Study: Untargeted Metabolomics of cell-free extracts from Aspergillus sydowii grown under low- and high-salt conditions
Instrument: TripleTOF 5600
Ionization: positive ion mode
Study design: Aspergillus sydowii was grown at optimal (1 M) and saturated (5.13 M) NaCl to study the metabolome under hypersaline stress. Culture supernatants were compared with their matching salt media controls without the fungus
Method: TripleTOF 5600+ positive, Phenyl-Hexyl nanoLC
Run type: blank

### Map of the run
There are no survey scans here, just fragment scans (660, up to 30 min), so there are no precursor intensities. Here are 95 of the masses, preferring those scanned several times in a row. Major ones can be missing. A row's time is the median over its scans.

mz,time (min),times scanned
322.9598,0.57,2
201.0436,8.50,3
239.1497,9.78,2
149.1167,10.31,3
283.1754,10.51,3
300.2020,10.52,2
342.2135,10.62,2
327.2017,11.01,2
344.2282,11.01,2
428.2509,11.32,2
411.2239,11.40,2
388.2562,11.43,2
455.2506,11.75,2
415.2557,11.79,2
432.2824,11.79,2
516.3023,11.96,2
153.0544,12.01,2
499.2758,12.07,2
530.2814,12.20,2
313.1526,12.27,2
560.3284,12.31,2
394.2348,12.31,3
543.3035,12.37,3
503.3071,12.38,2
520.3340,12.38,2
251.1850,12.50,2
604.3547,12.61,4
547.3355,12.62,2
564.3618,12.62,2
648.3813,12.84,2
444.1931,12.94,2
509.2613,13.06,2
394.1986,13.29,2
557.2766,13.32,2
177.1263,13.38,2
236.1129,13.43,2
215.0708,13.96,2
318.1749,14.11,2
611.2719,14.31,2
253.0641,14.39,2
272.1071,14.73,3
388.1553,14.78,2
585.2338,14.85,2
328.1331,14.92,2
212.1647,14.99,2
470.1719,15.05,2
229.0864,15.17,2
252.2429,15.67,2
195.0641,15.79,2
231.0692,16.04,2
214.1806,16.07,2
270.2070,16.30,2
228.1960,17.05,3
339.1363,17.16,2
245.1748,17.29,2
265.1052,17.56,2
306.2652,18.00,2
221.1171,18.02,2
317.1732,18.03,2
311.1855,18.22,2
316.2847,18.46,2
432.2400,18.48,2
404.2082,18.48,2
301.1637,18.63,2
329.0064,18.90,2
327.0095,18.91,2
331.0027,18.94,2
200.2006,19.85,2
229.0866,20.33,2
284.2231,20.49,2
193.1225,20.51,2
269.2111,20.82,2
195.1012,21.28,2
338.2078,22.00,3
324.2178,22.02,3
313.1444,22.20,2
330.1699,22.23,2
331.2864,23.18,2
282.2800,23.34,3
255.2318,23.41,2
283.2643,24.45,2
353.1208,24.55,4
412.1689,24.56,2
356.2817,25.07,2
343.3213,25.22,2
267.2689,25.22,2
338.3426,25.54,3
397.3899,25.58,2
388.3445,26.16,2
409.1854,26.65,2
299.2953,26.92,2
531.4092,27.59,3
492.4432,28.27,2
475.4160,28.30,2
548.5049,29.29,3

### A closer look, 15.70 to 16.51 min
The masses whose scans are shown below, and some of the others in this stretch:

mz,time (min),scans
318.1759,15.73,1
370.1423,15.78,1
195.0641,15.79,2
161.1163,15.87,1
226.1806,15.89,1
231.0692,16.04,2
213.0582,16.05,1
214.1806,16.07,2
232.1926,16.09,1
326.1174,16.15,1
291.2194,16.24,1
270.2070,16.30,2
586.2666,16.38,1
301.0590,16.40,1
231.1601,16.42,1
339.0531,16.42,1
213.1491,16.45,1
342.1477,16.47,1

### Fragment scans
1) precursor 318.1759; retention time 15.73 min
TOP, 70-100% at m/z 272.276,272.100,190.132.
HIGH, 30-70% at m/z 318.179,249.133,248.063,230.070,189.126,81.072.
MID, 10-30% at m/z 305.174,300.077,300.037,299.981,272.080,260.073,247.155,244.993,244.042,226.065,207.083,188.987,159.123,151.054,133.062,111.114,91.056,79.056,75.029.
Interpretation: Low-mass fragments fit 91.056 C7H7+, 79.056 C6H7+. Possible markers: 91.056 (benzyl or tropylium).

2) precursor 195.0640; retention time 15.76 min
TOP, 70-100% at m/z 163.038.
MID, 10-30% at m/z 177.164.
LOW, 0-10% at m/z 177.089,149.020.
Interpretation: Neutral losses: CH4O to 163.038.

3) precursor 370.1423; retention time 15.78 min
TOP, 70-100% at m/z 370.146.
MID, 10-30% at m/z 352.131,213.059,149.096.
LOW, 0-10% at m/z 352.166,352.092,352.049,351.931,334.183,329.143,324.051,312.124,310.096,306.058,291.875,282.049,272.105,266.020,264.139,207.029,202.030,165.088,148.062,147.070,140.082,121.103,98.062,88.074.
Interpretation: Neutral losses: H2O to 352.131. Low-mass fragments fit 121.103 C9H13+, 98.062 C5H8NO+. Formula candidates: C19H20N3O5+, score 0.19.

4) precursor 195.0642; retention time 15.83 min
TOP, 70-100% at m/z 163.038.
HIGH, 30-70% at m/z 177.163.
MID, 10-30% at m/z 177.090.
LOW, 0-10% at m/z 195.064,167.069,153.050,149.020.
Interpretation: Likely formula C10H10O4 ([M+H]+, ion C10H11O4+).

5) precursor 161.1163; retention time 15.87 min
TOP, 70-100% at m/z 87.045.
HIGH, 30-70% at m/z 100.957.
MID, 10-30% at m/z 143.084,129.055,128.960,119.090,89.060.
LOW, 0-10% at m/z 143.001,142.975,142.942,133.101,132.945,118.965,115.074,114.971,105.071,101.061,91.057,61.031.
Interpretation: Low-mass fragments fit 89.060 C4H9O2+, 87.045 C4H7O2+. Possible markers: 89.060 (polyethylene glycol unit).

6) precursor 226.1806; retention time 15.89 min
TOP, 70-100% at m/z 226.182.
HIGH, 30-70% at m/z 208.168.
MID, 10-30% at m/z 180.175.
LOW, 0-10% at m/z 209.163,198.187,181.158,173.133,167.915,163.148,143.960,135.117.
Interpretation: Neutral losses: CH2O2 to 180.175. Ion formula probably C13H24NO2+. A better scan would help confirm this.

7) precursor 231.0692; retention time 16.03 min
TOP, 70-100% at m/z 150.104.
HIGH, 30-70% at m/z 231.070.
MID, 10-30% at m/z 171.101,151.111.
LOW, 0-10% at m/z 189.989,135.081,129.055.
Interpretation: Neutral losses: SO3 to 151.111. Formula candidates: C10H15O4S+, score 0.89. If right, neutral C10H14O4S, [M+H]+.

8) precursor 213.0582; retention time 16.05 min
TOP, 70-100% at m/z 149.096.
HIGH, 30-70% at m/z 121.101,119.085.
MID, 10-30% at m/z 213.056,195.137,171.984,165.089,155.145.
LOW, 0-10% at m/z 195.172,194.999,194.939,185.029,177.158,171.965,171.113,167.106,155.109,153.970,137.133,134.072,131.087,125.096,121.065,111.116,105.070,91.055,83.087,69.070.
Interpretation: Low-mass fragments fit 131.087 C10H11+, 105.070 C8H9+, 91.055 C7H7+, 83.087 C6H11+, 69.070 C5H9+. Formula candidates: C10H13O3S+, score 0.42.

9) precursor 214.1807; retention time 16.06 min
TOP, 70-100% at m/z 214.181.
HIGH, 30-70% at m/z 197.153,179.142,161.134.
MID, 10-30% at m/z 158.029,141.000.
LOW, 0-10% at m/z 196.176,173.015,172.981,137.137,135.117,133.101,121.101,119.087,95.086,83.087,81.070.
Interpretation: Assigned product ions: 197.153 C12H21O2+, 179.142 C12H19O+, 161.134 C12H17+, 95.086 C7H11+. Ion formula C12H24NO2+; adduct and structure open.

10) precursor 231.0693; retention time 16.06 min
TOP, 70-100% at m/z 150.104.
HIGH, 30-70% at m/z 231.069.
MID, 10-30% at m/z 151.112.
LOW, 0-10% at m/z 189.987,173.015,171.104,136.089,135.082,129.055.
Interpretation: Neutral losses: SO3 to 151.112. Formula candidates: C10H15O4S+, score 0.72. If right, neutral C10H14O4S, [M+H]+. Assuming C10H15O4S+: fragment formulas: 171.104 C9H15O3+, 151.112 C10H15O+, 135.082 C9H11O+, 129.055 C6H9O3+.

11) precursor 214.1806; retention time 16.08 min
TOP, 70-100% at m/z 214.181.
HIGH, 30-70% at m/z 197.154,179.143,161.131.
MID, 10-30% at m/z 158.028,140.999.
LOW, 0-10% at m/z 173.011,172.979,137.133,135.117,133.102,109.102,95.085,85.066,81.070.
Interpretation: Peaks explained: 197.154 C12H21O2+, 179.143 C12H19O+, 137.133 C10H17+, 133.102 C10H13+, 95.085 C7H11+, 85.066 C5H9O+. Ion formula C12H24NO2+; adduct and structure open.

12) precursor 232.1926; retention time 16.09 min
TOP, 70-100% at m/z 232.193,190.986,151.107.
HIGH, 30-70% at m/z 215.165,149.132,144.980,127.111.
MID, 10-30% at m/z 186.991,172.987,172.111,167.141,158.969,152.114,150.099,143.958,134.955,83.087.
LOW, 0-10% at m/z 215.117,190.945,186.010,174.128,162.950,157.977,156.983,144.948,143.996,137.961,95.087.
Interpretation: Ion formula probably C12H26NO3+. Another ion of the same compound would help confirm this.

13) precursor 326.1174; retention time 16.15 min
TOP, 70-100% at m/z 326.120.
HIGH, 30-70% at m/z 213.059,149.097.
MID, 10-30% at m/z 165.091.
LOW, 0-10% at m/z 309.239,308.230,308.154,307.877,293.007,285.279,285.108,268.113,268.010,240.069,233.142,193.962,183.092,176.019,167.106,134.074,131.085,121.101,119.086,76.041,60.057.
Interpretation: Low-mass fragments fit 119.086 C9H11+. Formula candidates: C14H20N3O4S+, score 0.17.

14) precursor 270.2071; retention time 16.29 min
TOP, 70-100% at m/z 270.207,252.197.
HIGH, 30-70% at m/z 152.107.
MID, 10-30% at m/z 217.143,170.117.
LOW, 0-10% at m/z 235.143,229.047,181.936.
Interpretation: Neutral losses: H2O to 252.197. Formula candidates: C15H28NO3+, score 0.93. If right, neutral C15H27NO3, [M+H]+. Assuming C15H28NO3+: peaks explained: 252.197 C15H26NO2+, 152.107 C9H14NO+.

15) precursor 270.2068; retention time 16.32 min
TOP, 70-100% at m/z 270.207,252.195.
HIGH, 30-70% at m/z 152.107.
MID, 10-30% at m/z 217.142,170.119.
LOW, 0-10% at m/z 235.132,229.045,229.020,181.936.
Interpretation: Neutral losses: H2O to 252.195. Formula candidates: C15H28NO3+, score 0.92. If right, neutral C15H27NO3, [M+H]+. Assuming C15H28NO3+: fragment formulas: 252.195 C15H26NO2+, 170.119 C9H16NO2+, 152.107 C9H14NO+.

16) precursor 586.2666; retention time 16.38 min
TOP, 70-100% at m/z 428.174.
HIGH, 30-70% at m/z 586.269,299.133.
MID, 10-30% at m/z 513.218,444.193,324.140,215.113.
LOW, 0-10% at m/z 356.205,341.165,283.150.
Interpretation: Formula candidates: C28H44NO10S+, score 0.12.

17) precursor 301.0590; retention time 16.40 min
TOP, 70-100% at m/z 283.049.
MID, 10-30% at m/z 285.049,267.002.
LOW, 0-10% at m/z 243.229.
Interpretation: Neutral losses: H2O to 283.049. Formula candidates: C11H14N2O6P+, score 0.45; C9H17O9S+, score 0.37.

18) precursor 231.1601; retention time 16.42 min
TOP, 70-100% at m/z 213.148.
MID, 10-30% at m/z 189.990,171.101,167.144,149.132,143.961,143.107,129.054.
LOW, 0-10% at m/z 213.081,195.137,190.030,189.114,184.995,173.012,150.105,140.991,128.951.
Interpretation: Neutral losses: CH2O2 + H2O to 167.144. Likely formula C12H22O4 ([M+H]+, ion C12H23O4+). Class: Fatty Acyls. A better scan would help confirm this.
Chance of each structure for C12H22O4 [M+H]+: Dodecanedioic acid, O=C(O)CCCCCCCCCCC(=O)O, p=0.32; something else, p=0.68

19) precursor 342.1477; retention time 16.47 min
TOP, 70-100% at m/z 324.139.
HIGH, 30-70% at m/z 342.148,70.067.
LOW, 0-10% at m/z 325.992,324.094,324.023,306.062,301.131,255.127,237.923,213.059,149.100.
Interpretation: Neutral losses: H2O to 324.139. Formula candidates: C23H20NO2+, score 0.73. If right, neutral C23H19NO2, [M+H]+. Assuming C23H20NO2+: peaks explained: 324.139 C23H18NO+, 70.067 C4H8N+.

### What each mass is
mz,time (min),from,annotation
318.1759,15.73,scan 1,unassigned
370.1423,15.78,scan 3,unassigned
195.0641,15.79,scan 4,probably C10H10O4 [M+H]+
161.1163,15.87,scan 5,unassigned
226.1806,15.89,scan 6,tentatively C13H24NO2+
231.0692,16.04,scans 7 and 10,unassigned
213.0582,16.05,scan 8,unassigned
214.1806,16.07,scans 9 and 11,C12H24NO2+
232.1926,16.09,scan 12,tentatively C12H26NO3+
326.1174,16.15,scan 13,unassigned
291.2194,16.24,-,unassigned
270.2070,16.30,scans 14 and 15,unassigned
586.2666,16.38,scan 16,unassigned
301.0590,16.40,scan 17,unassigned
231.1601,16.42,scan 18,probably C12H22O4 [M+H]+
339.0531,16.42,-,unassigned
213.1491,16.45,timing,probably [M+H-H2O]+ of the molecule that gives 231.1601 (C12H22O4)
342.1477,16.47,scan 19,unassigned

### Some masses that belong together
- At 16.42 min, 2 masses probably come from one molecule, C12H22O4: 231.1601 [M+H]+ and 213.1491 [M+H-H2O]+.